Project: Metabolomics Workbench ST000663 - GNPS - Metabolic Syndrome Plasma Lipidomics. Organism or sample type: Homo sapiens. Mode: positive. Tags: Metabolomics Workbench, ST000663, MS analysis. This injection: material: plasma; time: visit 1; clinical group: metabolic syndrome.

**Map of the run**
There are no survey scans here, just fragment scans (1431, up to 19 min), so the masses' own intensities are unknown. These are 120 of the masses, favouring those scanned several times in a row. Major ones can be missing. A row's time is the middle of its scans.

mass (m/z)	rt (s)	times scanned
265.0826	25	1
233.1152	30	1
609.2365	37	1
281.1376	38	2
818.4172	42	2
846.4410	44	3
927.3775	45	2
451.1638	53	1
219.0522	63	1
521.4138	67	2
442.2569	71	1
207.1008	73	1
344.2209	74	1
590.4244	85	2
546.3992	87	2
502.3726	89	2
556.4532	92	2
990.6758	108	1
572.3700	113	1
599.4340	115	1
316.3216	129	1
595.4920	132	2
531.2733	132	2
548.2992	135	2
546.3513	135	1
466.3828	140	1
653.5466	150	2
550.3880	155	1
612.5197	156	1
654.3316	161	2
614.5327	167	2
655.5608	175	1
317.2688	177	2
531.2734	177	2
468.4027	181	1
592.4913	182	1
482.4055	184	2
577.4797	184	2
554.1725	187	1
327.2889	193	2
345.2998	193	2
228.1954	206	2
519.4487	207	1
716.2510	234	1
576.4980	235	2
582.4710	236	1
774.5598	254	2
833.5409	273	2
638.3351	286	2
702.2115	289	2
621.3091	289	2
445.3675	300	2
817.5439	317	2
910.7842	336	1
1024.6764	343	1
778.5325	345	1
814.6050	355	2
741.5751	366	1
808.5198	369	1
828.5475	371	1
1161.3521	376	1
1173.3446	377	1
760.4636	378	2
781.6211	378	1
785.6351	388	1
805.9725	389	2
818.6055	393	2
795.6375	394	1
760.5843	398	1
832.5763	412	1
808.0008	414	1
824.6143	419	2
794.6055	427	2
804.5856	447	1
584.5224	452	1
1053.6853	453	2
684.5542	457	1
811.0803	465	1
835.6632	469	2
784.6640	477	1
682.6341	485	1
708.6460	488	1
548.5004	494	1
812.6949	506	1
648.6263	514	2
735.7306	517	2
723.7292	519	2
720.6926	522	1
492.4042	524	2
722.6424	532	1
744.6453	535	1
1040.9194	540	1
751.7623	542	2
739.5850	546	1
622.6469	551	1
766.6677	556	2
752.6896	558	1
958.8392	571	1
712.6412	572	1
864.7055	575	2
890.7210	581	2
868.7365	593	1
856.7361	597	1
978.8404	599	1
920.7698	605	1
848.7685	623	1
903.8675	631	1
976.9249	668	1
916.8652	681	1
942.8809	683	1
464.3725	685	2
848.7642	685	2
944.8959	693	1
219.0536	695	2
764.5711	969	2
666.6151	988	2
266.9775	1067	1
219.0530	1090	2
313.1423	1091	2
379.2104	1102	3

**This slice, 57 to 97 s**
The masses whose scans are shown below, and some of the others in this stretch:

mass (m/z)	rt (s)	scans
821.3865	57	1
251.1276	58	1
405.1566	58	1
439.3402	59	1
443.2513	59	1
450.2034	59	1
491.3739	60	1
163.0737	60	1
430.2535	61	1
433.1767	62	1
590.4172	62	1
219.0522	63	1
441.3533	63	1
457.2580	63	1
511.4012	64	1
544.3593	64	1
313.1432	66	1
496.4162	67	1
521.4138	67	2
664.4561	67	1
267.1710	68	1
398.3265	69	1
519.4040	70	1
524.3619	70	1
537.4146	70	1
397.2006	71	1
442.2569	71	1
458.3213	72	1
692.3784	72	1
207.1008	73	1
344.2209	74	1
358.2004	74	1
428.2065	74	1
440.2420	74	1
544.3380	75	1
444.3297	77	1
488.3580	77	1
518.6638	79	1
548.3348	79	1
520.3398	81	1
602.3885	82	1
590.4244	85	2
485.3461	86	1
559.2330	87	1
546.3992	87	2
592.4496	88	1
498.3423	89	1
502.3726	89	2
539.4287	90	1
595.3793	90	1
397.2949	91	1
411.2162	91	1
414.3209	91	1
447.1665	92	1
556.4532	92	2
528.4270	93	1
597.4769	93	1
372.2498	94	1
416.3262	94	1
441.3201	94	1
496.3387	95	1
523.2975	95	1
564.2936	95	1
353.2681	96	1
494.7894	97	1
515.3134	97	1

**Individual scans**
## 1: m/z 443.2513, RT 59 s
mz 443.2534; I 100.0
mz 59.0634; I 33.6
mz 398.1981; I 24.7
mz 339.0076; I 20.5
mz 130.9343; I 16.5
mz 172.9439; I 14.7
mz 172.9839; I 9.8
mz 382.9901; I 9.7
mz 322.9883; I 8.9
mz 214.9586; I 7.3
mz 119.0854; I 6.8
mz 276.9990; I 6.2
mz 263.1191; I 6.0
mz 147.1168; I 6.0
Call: Small ions: 147.1168 C11H15+, 119.0854 C9H11+. No confident formula. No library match.

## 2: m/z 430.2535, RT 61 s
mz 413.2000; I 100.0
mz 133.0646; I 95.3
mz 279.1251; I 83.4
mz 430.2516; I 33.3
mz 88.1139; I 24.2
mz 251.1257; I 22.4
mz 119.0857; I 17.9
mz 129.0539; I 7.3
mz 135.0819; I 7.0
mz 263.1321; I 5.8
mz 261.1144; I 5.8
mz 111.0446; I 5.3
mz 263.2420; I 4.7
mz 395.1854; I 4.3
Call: Small ions: 119.0857 C9H11+, 111.0446 C6H7O2+. No confident formula. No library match.

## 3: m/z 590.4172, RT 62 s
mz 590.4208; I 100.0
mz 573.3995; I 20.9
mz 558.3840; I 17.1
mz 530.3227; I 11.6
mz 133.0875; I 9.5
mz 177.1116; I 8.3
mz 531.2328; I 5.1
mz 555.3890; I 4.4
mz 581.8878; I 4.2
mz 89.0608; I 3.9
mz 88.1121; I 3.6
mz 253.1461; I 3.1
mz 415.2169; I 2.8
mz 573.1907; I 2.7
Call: Small ions: 89.0608 C4H9O2+, 88.1121 C5H14N+. No confident formula. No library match.

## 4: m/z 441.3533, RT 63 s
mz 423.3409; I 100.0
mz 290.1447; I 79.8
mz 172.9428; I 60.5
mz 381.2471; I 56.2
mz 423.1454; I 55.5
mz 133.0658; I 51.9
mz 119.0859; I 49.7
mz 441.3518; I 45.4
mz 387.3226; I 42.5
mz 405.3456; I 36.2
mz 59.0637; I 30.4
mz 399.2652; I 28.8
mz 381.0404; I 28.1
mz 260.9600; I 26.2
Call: Mass differences fit 3 H2O to 387.3226. Small ions: 119.0859 C9H11+. No confident formula. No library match.

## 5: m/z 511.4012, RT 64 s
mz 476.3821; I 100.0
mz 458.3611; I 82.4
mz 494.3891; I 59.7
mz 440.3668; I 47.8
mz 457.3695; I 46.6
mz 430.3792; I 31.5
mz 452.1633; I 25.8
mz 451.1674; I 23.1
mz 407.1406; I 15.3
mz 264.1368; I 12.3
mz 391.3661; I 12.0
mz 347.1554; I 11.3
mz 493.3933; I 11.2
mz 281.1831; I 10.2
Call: Mass differences fit H2O to 493.3933. No confident formula. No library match.

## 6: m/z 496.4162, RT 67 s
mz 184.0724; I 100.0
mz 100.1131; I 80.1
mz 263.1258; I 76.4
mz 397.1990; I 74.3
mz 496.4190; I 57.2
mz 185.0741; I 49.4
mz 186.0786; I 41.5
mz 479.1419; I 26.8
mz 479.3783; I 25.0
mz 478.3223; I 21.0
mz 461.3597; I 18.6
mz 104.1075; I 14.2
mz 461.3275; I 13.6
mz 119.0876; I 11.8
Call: Small ions: 104.1075 C5H14NO+, 100.1131 C6H14N+. No confident formula. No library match.

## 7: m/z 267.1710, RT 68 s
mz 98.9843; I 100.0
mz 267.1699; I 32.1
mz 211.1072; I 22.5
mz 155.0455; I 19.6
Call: Formula candidates: C12H28O4P+ 0.14. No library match.

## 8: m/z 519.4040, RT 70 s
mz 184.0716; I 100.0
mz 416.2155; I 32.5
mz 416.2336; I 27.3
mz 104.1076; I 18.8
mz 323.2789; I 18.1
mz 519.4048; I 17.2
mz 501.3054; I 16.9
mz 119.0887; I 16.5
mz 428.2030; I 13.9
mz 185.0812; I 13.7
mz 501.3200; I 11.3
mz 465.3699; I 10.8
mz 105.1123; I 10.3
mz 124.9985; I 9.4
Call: Small ions: 104.1076 C5H14NO+. No confident formula. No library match.

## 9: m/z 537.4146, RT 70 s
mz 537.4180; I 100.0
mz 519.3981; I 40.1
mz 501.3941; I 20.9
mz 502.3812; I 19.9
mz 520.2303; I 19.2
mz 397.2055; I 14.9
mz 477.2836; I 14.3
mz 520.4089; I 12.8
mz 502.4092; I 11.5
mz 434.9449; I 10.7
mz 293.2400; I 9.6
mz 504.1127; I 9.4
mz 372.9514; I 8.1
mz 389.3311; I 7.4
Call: Mass differences fit H2O + NH3 to 502.3812, 2 H2O to 501.3941. No confident formula. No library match.

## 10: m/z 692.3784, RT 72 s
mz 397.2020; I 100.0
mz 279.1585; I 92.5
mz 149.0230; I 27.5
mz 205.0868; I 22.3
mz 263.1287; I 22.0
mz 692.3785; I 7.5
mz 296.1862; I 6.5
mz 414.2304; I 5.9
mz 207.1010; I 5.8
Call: Formula candidates: C40H54NO9+ 0.13. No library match.

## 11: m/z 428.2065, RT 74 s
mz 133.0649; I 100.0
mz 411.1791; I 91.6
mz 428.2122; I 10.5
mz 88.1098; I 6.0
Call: Formula candidates: C24H30NO6+ 0.74. Top candidate: [M+NH4]+ of C24H26O6. If C24H30NO6+: assigned ions: 411.1791 C24H27O6+, 133.0649 C9H9O+. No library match.

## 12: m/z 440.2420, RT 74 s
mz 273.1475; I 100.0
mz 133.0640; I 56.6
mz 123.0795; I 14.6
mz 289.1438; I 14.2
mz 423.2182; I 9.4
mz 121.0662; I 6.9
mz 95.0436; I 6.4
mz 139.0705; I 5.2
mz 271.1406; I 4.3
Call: Ion C26H34NO5+, likely [M+NH4]+ of C26H30O5; structure open.
Peaks: 133.0640 = C9H9O+; 273.1475 = C17H21O3+ loss of C9H13NO2; 289.1438 = C17H21O4+ loss of C9H13NO; 423.2182 = C26H31O5+ loss of NH3

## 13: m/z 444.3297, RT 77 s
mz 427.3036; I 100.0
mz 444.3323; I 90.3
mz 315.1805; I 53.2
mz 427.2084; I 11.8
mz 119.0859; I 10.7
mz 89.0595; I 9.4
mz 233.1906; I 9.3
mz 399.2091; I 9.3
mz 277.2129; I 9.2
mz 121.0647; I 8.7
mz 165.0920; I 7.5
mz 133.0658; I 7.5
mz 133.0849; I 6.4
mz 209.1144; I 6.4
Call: Likely CC(C)(C)CC(C)(C)c1ccc(OCCOCCOCCOCCOCCO)cc1 (C24H42O6, [M+NH4]+).
Chance of each structure for C24H42O6 [M+NH4]+: CC(C)(C)CC(C)(C)c1ccc(OCCOCCOCCOCCOCCO)cc1 72%; CCCCCC(C)(C)c1ccc(OCCOCCOCCOCCOCCO)cc1 5%; none of these 23%
Peaks: 119.0859 = C9H11+; 121.0647 = C8H9O+; 133.0658 = C9H9O+; 165.0920 = C10H13O2+; 233.1906 = C16H25O+ (piece *CCOc1ccc(C(C)(C)CC(C)(C)C)cc1); 315.1805 = C16H27O6+ (piece *c1ccc(OCCOCCOCCOCCOCCO)cc1); 427.3036 = C24H43O6+ loss of NH3; 444.3323 = precursor

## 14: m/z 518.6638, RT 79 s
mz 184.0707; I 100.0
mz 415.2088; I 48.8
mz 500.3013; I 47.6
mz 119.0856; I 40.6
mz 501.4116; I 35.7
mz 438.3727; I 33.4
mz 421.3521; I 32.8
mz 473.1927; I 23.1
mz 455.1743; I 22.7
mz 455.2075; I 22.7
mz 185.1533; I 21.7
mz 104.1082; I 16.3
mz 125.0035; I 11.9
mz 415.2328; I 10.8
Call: Small ions: 119.0856 C9H11+, 104.1082 C5H14NO+. No confident formula. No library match.

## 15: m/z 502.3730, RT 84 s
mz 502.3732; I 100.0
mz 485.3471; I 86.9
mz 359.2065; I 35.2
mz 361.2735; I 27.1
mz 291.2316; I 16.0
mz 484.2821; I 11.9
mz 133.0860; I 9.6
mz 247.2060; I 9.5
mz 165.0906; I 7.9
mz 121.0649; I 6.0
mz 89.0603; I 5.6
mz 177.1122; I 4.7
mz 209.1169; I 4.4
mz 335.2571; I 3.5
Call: Ion C27H52NO7+, likely [M+NH4]+ of C27H48O7; structure open.
Chance of each structure for C27H48O7 [M+NH4]+: CCCCCCC(C)(C)c1ccc(OCCOCCOCCOCCOCCOCCO)cc1 13%; CCCCCCCCCc1ccc(OCCOCCOCCOCCOCCOCCO)cc1 12%; none of these 75%
Peaks: 121.0649 = C8H9O+; 165.0906 = C10H13O2+; 209.1169 = C12H17O3+; 247.2060 = C17H27O+; 359.2065 = C18H31O7+ loss of C9H21N; 485.3471 = C27H49O7+ loss of NH3; 502.3732 = precursor

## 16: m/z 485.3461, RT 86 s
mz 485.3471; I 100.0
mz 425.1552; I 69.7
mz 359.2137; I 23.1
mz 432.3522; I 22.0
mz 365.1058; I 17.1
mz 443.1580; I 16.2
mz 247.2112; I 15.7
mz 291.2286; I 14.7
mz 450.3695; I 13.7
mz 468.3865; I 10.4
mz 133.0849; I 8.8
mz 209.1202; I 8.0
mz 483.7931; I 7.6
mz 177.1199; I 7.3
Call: Comes out with scan 15, and together they fit one molecule, C27H48O7, as [M+NH4]+ there and [M+H]+ here. The ion is then C27H49O7+.

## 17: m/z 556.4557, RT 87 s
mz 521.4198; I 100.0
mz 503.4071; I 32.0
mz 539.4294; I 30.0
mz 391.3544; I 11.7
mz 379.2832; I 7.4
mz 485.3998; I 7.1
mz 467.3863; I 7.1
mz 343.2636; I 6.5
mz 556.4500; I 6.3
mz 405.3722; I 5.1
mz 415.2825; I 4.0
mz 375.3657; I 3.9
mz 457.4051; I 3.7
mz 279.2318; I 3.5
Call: Ion formula probably C32H62NO6+.
Chance of each structure for C32H58O6 [M+NH4]+: 13,20-dioxodotriacontanedioic acid, O=C(O)CCCCCCCCCCCC(=O)CCCCCCC(=O)CCCCCCCCCCCC(=O)O 34%; none of these 66%
Peaks: 405.3722 = C27H49O2+ loss of C5H13NO4; 485.3998 = C32H53O3+; 521.4198 = C32H57O5+ loss of H2O + NH3; 539.4294 = C32H59O6+ loss of NH3

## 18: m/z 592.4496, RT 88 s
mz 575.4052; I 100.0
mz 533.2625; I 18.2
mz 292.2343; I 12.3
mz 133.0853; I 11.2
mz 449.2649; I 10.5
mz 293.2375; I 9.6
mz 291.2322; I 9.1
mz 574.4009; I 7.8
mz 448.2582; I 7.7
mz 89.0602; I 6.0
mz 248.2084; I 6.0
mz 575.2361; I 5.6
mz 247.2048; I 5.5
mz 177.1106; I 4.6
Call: Ion formula probably C33H63NNaO6+. The call may need more than this one scan.

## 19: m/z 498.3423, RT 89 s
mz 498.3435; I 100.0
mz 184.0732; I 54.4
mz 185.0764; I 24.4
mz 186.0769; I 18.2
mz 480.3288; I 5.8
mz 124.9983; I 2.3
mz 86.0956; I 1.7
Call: Ion formula probably C24H51NO7P+. What was isolated is the M+2 isotope of that ion.

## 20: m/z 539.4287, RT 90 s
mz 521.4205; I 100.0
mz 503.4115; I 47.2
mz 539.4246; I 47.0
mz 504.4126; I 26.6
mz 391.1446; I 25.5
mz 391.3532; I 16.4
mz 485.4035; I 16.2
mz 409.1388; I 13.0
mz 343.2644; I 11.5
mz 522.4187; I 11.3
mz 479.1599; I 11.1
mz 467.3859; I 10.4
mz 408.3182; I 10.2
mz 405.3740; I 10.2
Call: Ion formula probably C32H59O6+. A better scan would help confirm this.
Peaks: 405.3740 = C27H49O2+ loss of C5H10O4; 503.4115 = C32H55O4+ loss of 2 H2O; 521.4205 = C32H57O5+ loss of H2O

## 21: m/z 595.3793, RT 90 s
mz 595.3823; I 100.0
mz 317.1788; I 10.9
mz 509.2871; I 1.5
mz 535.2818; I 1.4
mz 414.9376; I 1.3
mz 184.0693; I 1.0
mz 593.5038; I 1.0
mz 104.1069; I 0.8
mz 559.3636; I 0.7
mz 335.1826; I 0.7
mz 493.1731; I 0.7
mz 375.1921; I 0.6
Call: The ion is C31H56NaO9+. This ion alone may not settle the call.

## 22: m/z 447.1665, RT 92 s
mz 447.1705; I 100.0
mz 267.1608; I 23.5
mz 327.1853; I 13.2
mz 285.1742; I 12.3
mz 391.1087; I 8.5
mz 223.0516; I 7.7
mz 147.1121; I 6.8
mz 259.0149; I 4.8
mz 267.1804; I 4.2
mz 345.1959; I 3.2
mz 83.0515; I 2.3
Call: Small ions: 147.1121 C6H15N2O2+. Formula candidates: C22H28N2O6P+ 0.26. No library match.

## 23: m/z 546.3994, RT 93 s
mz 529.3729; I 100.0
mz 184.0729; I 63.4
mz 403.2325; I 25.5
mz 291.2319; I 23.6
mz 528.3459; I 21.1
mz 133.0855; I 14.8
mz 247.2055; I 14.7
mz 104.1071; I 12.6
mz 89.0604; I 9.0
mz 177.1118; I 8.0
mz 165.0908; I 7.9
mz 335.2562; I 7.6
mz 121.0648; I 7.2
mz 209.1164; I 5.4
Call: Small ions: 104.1071 C5H14NO+, 89.0604 C4H9O2+. No confident formula. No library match.

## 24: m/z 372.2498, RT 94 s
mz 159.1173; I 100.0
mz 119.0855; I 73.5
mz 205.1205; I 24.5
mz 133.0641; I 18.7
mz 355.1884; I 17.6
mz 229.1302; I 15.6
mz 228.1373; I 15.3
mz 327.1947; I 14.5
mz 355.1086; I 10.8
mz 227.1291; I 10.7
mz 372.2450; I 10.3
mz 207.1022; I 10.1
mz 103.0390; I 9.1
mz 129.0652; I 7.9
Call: Ion formula probably C23H34NO3+.
Peaks: 103.0390 = C4H7O3+; 119.0855 = C9H11+; 133.0641 = C9H9O+; 159.1173 = C12H15+; 207.1022 = C12H15O3+ loss of C11H19N; 228.1373 = C15H18NO+ loss of C8H16O2; 327.1947 = C21H27O3+ loss of C2H7N

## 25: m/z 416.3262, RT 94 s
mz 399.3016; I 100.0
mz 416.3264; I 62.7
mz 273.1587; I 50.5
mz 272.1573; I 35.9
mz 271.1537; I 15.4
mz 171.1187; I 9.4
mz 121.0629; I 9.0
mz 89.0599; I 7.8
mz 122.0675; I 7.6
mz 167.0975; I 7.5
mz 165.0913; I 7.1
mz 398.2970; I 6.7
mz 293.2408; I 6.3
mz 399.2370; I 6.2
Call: Ion formula probably C23H44NO5+. What was isolated is the M+2 isotope of that ion.

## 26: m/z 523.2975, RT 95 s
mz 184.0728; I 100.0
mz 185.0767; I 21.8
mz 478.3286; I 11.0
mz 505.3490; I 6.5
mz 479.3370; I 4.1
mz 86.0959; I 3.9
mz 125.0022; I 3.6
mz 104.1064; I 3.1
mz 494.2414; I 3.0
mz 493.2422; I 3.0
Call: Formula candidates: C25H44N2NaO8+ 0.14. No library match.

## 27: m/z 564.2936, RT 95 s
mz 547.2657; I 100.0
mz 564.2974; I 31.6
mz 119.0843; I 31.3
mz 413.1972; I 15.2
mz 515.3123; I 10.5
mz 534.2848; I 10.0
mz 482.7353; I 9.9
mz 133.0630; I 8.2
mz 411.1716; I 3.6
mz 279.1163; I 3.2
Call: Mass differences fit CH2O to 534.2848. No confident formula. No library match.

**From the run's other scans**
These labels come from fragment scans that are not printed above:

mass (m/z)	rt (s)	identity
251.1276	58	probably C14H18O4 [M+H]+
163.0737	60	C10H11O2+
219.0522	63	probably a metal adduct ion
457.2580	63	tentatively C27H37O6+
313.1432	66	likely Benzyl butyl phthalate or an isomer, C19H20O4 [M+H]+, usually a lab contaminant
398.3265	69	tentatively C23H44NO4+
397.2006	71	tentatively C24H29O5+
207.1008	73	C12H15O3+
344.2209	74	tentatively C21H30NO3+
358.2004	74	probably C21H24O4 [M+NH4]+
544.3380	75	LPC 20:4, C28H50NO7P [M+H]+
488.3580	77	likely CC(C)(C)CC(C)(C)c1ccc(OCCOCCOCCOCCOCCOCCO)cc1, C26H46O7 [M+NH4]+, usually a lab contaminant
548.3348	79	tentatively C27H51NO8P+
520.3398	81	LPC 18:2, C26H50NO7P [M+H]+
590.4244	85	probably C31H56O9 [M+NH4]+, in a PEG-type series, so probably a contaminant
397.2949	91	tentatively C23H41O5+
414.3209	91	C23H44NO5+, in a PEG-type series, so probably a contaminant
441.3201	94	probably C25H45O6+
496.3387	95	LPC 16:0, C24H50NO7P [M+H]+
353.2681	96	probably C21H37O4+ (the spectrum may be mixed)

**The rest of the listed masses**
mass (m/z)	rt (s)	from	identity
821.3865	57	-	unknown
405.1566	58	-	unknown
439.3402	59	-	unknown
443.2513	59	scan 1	unknown
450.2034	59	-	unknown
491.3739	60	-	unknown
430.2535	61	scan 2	unknown
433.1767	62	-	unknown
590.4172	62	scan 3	unknown
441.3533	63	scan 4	unknown
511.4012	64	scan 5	unknown
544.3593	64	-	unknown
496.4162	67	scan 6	unknown
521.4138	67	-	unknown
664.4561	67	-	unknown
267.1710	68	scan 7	unknown
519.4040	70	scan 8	unknown
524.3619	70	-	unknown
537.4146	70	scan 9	unknown
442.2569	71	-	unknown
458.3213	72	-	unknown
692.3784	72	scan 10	unknown
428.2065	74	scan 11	unknown
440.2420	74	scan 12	probably C26H30O5 [M+NH4]+
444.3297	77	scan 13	likely CC(C)(C)CC(C)(C)c1ccc(OCCOCCOCCOCCOCCO)cc1, C24H42O6 [M+NH4]+, usually a lab contaminant
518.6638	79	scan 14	unknown
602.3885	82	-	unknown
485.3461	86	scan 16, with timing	probably [M+H]+ of the molecule that gives 502.3726 (C27H48O7), in a PEG-type series, so probably a contaminant
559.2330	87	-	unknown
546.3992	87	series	probably a PEG-type polymer or detergent, one of a series with steps of C2H4O
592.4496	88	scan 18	tentatively C33H63NNaO6+
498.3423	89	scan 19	perhaps an isotope peak of C24H51NO7P+
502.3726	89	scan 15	probably C27H48O7 [M+NH4]+, in a PEG-type series, so probably a contaminant
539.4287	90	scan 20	tentatively C32H59O6+
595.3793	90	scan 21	probably C31H56NaO9+
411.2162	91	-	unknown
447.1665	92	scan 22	unknown
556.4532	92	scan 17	tentatively C32H62NO6+
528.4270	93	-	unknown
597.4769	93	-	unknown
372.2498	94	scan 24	tentatively C23H34NO3+
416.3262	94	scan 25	perhaps an isotope peak of C23H44NO5+
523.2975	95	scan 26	unknown
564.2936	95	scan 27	unknown
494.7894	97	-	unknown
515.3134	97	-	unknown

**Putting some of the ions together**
- At 89 s, 2 masses probably come from one molecule, C27H48O7, in a PEG-type series, so probably a contaminant: 502.3726 [M+NH4]+ and 485.3461 [M+H]+.